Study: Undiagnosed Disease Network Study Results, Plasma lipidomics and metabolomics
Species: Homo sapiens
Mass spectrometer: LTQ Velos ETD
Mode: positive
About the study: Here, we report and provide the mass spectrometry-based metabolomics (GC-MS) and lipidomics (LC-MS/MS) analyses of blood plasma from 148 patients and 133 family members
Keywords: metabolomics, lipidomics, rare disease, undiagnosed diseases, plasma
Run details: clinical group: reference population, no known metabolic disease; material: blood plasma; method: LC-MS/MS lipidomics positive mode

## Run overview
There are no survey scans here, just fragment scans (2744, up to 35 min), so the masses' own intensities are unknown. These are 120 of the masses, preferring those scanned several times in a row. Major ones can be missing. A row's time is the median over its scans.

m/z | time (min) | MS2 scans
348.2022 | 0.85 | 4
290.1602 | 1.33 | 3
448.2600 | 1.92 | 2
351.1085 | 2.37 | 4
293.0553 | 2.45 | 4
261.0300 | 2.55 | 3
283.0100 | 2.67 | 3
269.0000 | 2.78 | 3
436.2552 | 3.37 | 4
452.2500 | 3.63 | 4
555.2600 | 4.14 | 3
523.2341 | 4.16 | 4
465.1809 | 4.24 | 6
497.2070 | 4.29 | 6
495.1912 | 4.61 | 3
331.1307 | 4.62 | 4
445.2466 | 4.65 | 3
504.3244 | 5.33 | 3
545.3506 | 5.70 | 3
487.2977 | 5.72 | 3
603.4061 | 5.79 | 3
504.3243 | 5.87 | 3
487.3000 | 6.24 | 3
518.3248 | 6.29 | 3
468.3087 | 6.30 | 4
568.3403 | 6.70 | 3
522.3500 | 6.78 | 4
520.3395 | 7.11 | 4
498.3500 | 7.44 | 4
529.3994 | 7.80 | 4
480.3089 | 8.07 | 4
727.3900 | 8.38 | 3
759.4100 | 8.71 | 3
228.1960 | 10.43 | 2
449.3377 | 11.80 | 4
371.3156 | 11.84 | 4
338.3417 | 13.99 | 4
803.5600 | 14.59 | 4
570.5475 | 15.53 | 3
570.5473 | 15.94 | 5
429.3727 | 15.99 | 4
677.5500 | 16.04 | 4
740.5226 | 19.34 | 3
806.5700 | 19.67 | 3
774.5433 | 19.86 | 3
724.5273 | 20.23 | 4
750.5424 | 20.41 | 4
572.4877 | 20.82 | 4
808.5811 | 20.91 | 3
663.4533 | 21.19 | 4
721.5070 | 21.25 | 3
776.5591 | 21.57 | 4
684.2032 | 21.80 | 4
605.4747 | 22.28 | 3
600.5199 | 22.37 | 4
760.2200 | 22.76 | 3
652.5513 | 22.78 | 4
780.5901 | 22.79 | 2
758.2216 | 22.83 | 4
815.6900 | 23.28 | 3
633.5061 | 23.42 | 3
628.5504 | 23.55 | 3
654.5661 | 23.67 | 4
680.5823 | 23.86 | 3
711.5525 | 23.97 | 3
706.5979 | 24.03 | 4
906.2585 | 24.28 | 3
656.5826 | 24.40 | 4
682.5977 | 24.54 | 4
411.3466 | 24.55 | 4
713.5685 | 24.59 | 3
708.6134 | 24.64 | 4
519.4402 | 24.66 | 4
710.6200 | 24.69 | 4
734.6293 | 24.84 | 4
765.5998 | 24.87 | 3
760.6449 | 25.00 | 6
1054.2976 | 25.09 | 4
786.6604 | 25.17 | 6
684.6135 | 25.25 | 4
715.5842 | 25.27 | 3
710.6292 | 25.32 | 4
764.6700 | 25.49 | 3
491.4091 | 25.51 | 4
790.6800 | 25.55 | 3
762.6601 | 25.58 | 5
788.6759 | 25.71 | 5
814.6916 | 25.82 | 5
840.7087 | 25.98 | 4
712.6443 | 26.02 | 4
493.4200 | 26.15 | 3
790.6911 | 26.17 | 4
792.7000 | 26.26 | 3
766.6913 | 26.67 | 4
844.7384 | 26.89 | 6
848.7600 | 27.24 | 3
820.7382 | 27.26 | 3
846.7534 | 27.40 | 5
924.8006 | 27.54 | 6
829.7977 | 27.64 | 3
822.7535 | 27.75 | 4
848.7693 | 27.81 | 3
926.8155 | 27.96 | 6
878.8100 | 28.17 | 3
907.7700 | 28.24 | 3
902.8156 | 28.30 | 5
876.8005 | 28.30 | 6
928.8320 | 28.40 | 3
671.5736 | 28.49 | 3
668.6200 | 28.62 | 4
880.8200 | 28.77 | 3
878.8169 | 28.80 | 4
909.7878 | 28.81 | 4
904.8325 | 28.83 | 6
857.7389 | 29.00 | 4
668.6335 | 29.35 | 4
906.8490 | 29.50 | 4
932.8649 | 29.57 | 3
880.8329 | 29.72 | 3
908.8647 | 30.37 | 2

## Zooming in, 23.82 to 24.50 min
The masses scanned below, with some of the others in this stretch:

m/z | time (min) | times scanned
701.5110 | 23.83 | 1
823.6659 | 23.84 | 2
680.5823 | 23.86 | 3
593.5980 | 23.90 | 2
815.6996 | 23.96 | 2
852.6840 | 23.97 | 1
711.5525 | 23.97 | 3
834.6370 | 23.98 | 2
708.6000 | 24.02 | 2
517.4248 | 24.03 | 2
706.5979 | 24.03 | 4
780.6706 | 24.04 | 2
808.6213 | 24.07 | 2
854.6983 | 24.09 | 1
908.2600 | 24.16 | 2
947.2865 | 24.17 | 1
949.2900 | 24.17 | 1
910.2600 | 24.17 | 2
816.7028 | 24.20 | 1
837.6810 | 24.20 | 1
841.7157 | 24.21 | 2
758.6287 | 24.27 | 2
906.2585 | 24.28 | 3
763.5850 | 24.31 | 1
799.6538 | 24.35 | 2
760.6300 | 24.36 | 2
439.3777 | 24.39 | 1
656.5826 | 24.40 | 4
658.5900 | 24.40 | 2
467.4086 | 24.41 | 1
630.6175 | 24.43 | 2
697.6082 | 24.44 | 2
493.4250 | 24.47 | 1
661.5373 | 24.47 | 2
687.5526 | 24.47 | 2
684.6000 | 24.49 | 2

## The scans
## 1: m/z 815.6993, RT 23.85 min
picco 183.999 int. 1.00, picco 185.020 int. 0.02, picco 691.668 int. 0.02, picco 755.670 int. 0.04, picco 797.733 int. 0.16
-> Ion formula probably C47H96N2O6P+.

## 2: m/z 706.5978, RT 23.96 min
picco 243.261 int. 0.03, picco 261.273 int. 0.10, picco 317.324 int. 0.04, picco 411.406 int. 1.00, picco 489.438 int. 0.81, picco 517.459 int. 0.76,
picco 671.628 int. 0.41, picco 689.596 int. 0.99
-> Ion formula probably C43H80NO6+. Estimated probability 0.64.
Fragment ions:
689.596 C43H79NO5+•

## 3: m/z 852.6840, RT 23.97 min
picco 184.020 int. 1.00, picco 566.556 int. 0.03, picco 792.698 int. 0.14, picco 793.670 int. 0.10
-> Ion formula probably C50H95NO7P+. A better scan would help confirm this.

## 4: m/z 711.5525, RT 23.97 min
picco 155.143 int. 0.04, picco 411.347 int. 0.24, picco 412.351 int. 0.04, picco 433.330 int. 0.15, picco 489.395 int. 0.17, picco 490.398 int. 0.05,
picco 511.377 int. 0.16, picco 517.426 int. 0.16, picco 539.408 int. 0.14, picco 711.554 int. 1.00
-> Ion formula probably C43H76NaO6+.
Fragment ions:
155.143 C10H19O+
411.347 C25H47O4+
489.395 C31H53O4+
511.377 C31H52NaO4+
517.426 C33H57O4+
539.408 C33H56NaO4+
711.554 C43H76NaO6+ precursor

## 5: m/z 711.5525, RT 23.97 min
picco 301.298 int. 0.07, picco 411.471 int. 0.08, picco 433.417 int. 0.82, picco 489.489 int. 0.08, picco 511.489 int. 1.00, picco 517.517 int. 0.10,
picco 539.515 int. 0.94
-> Ion formula probably C43H76NaO6+.
Fragment ions:
511.489 C36H63O+
539.515 C36H68NaO+

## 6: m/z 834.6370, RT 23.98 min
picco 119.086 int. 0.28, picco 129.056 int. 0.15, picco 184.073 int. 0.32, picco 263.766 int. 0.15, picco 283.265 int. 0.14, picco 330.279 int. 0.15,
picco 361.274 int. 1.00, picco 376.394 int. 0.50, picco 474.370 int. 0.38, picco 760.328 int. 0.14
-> The ion is C49H89NO7P+. Estimated probability 0.98.
Fragment ions:
119.086 C9H11+
129.056 C6H9O3+
184.073 C5H15NO4P+
283.265 C18H35O2+
330.279 C22H36NO+
361.274 C23H37O3+
376.394 C26H50N+
474.370 C26H53NO4P+

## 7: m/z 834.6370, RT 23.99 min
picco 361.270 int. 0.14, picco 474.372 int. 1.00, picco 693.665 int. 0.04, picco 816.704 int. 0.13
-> Probably PE 44:4, C49H90NO8P, as [M+H-H2O]+. A better scan would help confirm this. Estimated probability 0.73.
Fragment ions:
474.372 C26H53NO4P+

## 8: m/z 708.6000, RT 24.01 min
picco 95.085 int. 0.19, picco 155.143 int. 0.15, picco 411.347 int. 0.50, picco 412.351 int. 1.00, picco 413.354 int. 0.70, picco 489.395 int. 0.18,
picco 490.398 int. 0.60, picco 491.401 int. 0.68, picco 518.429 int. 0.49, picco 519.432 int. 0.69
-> By mass alone: 155.143 C10H19O+, 95.085 C7H11+.

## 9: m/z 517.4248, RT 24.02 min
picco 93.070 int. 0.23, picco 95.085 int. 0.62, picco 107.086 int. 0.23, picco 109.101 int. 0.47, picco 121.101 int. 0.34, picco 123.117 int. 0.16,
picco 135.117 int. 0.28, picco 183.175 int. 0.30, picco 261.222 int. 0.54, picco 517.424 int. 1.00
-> The ion is C33H57O4+. Estimated probability 1.00. Class: Glycerolipids.
Fragment ions:
93.070 C7H9+
95.085 C7H11+
107.086 C8H11+
109.101 C8H13+
121.101 C9H13+
123.117 C9H15+
135.117 C10H15+
183.175 C12H23O+
261.222 C18H29O+
517.424 C33H57O4+ precursor

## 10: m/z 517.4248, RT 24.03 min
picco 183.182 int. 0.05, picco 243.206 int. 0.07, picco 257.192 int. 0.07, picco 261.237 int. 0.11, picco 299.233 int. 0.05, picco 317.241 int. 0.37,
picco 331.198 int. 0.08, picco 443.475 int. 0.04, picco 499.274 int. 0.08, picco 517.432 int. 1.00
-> Unknown.

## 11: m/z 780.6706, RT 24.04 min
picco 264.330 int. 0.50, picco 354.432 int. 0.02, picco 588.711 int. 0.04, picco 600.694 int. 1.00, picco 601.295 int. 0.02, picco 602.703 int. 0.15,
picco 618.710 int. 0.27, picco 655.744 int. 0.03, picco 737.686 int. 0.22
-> The ion is C47H90NO7+. A better scan would help confirm this. Much of the strong signal is not assigned to this ion.

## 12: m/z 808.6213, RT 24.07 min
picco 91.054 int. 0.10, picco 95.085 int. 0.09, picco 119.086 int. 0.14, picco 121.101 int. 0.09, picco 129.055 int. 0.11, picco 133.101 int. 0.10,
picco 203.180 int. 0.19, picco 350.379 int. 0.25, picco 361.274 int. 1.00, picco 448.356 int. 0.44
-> The ion is C47H87NO7P+. Estimated probability 0.99.
Fragment ions:
91.054 C7H7+
95.085 C7H11+
119.086 C9H11+
121.101 C9H13+
129.055 C6H9O3+
133.101 C10H13+
203.180 C15H23+
350.379 C24H48N+
361.274 C23H37O3+
448.356 C24H51NO4P+

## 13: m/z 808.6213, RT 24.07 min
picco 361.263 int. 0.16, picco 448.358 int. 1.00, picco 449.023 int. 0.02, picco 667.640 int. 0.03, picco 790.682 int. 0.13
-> The ion is C47H87NO7P+. A better scan would help confirm this.

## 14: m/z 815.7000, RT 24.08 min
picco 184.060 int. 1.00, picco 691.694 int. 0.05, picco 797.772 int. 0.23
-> Ion formula probably C47H96N2O6P+.

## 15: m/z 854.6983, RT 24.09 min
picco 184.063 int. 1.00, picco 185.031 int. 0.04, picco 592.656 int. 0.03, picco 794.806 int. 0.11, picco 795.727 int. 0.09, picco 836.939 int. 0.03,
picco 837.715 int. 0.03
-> Ion formula probably C50H97NO7P+. A better scan would help confirm this.

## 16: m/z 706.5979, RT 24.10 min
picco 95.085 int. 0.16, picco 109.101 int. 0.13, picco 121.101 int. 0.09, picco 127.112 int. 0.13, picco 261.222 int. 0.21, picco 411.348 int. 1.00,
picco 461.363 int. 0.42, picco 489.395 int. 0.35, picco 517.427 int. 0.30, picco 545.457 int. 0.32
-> [M+NH4]+ of TG 40:3, C43H76O6 (rule-based lipid annotation).
Fragment ions:
95.085 C7H11+
109.101 C8H13+
121.101 C9H13+
127.112 C8H15O+
261.222 C18H29O+
411.348 C25H47O4+
461.363 C29H49O4+
489.395 C31H53O4+
517.427 C33H57O4+
545.457 C35H61O4+

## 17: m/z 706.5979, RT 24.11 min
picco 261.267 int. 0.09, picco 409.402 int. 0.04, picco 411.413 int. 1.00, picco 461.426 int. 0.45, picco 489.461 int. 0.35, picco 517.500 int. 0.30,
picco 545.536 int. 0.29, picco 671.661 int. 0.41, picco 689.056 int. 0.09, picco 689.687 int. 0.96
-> The ion is C43H80NO6+. A better scan would help confirm this. Much of the strong signal is not assigned to this ion.

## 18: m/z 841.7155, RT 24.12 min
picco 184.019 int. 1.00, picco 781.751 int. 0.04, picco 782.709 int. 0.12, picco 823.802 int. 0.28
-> Ion formula probably C49H98N2O6P+. A better scan would help confirm this.

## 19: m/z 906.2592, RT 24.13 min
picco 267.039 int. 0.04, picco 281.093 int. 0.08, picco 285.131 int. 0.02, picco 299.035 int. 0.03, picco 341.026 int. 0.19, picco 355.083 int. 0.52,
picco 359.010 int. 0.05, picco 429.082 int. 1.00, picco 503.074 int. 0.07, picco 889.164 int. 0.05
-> Likely siloxane background ion. Estimated probability 0.95.

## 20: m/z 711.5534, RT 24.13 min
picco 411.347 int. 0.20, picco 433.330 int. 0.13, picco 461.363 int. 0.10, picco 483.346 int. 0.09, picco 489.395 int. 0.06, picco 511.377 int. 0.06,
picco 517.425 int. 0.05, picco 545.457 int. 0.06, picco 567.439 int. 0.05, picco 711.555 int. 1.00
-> Comes out with scan 16, and together they fit one molecule, C43H76O6, as [M+NH4]+ there and [M+Na]+ here. So this ion is probably C43H76NaO6+.
Fragment ions:
411.347 C25H47O4+
483.346 C29H48NaO4+
489.395 C31H53O4+
511.377 C31H52NaO4+
567.439 C35H60NaO4+
711.555 C43H76NaO6+ precursor

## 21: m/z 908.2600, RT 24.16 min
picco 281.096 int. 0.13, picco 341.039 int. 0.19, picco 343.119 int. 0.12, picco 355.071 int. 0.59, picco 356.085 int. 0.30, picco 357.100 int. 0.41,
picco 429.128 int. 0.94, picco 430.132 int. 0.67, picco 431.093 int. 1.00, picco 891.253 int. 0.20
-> Likely siloxane background ion. A better scan would help confirm this. Estimated probability 0.93.

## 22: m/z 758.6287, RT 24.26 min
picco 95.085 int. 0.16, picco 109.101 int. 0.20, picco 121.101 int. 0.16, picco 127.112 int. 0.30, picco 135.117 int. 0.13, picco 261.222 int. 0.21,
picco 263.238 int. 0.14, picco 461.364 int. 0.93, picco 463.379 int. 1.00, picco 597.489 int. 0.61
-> [M+NH4]+ of TG 44:5, C47H80O6 (rule-based lipid annotation).
Fragment ions:
95.085 C7H11+
109.101 C8H13+
121.101 C9H13+
127.112 C8H15O+
135.117 C10H15+
261.222 C18H29O+
263.238 C18H31O+
461.364 C29H49O4+
463.379 C29H51O4+
597.489 C39H65O4+

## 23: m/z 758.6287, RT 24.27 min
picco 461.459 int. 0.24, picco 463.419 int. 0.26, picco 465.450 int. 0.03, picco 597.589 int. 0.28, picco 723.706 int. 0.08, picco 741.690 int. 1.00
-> The ion is C47H84NO6+. A better scan would help confirm this. Much of the strong signal is not assigned to this ion.

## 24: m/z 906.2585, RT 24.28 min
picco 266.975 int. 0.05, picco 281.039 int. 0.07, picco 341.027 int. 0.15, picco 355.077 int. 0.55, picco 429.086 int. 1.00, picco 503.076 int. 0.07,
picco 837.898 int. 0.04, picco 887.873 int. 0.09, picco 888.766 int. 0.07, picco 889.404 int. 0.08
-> Likely siloxane background ion. Estimated probability 0.95.

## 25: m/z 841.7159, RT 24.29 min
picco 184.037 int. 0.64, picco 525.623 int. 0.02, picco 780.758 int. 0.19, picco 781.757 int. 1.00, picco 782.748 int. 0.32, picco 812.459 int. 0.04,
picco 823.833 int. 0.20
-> Ion formula probably C49H98N2O6P+. A better scan would help confirm this.

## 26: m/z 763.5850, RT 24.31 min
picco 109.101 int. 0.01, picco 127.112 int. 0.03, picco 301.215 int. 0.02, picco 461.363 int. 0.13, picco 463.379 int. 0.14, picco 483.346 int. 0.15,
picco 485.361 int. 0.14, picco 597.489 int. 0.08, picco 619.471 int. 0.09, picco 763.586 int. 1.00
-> Elutes with scan 22, and the two masses fit one molecule, C47H80O6, as [M+NH4]+ there and [M+Na]+ here. That would make the ion C47H80NaO6+.
Fragment ions:
109.101 C8H13+
127.112 C8H15O+
301.215 C18H30NaO2+
461.363 C29H49O4+
463.379 C29H51O4+
619.471 C39H64NaO4+
763.586 C47H80NaO6+ precursor

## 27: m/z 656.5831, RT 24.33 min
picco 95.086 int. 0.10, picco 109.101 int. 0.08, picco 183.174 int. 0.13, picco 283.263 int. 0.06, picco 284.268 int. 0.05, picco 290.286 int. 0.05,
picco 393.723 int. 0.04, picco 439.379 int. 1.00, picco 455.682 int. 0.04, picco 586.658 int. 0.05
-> Lipid: TG 36:0 (C39H74O6, [M+NH4]+). Only the total of carbons and double bonds is known.
Fragment ions:
95.086 C7H11+
109.101 C8H13+
183.174 C12H23O+
283.263 C18H35O2+
290.286 C20H36N+
439.379 C27H51O4+

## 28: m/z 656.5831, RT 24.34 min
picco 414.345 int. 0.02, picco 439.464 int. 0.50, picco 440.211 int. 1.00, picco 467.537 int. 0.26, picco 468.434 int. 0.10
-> The ion is C39H78NO6+. A better scan would help confirm this. Much of the strong signal is not assigned to this ion.

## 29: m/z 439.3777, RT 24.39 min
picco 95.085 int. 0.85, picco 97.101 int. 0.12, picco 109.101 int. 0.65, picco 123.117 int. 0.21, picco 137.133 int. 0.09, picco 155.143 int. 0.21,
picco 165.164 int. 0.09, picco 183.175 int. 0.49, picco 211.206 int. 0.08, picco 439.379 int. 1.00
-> Ion formula probably C27H51O4+. Estimated probability 0.80. Class: Glycerolipids.
Fragment ions:
95.085 C7H11+
97.101 C7H13+
109.101 C8H13+
123.117 C9H15+
137.133 C10H17+
155.143 C10H19O+
165.164 C12H21+
183.175 C12H23O+
211.206 C14H27O+
439.379 C27H51O4+ precursor

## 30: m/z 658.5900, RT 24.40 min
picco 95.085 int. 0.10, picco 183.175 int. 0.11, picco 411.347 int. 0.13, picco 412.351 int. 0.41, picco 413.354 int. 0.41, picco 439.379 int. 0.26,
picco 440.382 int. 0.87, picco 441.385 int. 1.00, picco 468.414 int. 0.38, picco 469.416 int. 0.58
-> Ion formula probably C39H78NO6+. The selected precursor is its M+2 isotope peak.

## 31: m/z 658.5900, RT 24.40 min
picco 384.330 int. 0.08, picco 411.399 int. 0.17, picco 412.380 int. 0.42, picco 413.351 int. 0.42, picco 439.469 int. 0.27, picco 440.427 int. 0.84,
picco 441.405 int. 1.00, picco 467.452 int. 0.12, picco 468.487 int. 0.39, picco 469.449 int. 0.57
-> Ion formula probably C39H78NO6+. The selected precursor is its M+2 isotope peak.

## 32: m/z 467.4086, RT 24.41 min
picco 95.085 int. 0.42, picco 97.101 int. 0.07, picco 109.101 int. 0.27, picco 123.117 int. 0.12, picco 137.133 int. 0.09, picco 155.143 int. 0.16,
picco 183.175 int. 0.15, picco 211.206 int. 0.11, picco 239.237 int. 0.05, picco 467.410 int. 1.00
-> Ion formula probably C29H55O4+. Estimated probability 0.66. Class: Glycerolipids.
Fragment ions:
95.085 C7H11+
97.101 C7H13+
109.101 C8H13+
123.117 C9H15+
137.133 C10H17+
155.143 C10H19O+
183.175 C12H23O+
211.206 C14H27O+
239.237 C16H31O+
467.410 C29H55O4+ precursor

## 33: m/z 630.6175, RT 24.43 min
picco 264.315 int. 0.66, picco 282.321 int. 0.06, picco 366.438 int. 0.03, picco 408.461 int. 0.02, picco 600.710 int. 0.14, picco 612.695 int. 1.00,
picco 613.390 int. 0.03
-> The ion is C42H80NO2+. A better scan would help confirm this. Much of the strong signal is not assigned to this ion.

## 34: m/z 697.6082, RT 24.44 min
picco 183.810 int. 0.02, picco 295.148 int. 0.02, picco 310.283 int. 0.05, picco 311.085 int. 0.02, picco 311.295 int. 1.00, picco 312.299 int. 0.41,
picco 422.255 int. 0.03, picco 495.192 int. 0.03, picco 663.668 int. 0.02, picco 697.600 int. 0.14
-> The ion is C41H81N2O6+. Another ion of the same compound would help confirm this. Estimated probability 0.96.
Fragment ions:
311.295 C20H39O2+

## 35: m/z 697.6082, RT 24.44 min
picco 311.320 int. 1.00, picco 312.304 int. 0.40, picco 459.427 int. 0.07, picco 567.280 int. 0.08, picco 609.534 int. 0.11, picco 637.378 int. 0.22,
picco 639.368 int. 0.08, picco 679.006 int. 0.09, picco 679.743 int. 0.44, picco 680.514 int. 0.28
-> Ion formula probably C41H81N2O6+. Another ion of the same compound would help confirm this. Estimated probability 0.69.
Fragment ions:
609.534 C40H69N2O2+

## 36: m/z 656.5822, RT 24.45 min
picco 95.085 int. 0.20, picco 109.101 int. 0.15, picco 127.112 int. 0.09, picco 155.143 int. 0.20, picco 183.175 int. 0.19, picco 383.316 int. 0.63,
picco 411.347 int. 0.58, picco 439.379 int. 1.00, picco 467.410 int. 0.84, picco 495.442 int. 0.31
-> Lipid: TG 36:0 (C39H74O6, [M+NH4]+). Sum composition; the individual chains are not resolved.
Fragment ions:
95.085 C7H11+
109.101 C8H13+
127.112 C8H15O+
155.143 C10H19O+
183.175 C12H23O+
383.316 C23H43O4+
411.347 C25H47O4+
439.379 C27H51O4+
467.410 C29H55O4+
495.442 C31H59O4+

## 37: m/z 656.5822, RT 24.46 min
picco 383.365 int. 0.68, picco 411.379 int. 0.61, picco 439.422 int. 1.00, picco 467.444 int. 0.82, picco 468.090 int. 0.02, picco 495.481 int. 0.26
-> Ion formula probably C39H78NO6+.

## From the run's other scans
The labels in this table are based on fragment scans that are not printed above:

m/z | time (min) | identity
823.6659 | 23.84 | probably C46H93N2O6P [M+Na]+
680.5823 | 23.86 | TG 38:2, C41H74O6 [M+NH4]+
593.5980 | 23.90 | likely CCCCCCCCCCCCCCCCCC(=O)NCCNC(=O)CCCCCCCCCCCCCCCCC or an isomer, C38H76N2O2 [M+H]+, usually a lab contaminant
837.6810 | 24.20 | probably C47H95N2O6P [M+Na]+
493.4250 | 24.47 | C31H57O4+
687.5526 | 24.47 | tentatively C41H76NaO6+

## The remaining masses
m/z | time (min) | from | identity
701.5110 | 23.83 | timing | probably [M+K]+ of the molecule that gives 680.5823 (TG 38:2)
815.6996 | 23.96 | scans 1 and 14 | tentatively C47H96N2O6P+
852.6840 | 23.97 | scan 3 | tentatively C50H95NO7P+
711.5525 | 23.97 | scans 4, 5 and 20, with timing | probably [M+Na]+ of the molecule that gives 706.5979 (TG 40:3)
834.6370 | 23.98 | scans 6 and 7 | likely PE 44:4, C49H90NO8P [M+H-H2O]+
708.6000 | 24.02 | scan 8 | unknown
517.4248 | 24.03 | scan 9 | C33H57O4+
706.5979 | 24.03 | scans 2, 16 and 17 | TG 40:3, C43H76O6 [M+NH4]+
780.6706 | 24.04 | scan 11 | probably C47H90NO7+ (the spectrum may be mixed)
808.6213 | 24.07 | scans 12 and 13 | C47H87NO7P+
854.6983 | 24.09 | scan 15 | tentatively C50H97NO7P+
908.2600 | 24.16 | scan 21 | probably a siloxane background ion
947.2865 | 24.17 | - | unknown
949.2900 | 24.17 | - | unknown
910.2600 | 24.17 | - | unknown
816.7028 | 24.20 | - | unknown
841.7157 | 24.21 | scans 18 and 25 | tentatively C49H98N2O6P+
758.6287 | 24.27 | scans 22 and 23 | TG 44:5, C47H80O6 [M+NH4]+
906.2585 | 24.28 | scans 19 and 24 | probably a siloxane background ion
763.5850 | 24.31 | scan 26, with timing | probably [M+Na]+ of the molecule that gives 758.6287 (TG 44:5)
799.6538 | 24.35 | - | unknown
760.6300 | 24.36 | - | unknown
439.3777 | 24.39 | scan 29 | tentatively C27H51O4+
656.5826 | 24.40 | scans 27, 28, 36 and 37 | TG 36:0, C39H74O6 [M+NH4]+
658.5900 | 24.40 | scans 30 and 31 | perhaps an isotope peak of C39H78NO6+
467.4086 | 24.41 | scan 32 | tentatively C29H55O4+
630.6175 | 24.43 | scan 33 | probably C42H80NO2+ (the spectrum may be mixed)
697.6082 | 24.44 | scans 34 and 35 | probably C41H81N2O6+
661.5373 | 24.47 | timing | probably [M+Na]+ of the molecule that gives 656.5826 (TG 36:0)
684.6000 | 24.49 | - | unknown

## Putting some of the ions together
- At 23.86 min, 2 masses probably come from one molecule, TG 38:2 (C41H74O6): 680.5823 [M+NH4]+ and 701.5110 [M+K]+.
- At 24.03 min, 2 masses probably come from one molecule, TG 40:3 (C43H76O6): 706.5979 [M+NH4]+ and 711.5525 [M+Na]+.
- At 24.27 min, 2 masses probably come from one molecule, TG 44:5 (C47H80O6): 758.6287 [M+NH4]+ and 763.5850 [M+Na]+.
- At 24.40 min, 2 masses probably come from one molecule, TG 36:0 (C39H74O6): 656.5826 [M+NH4]+ and 661.5373 [M+Na]+.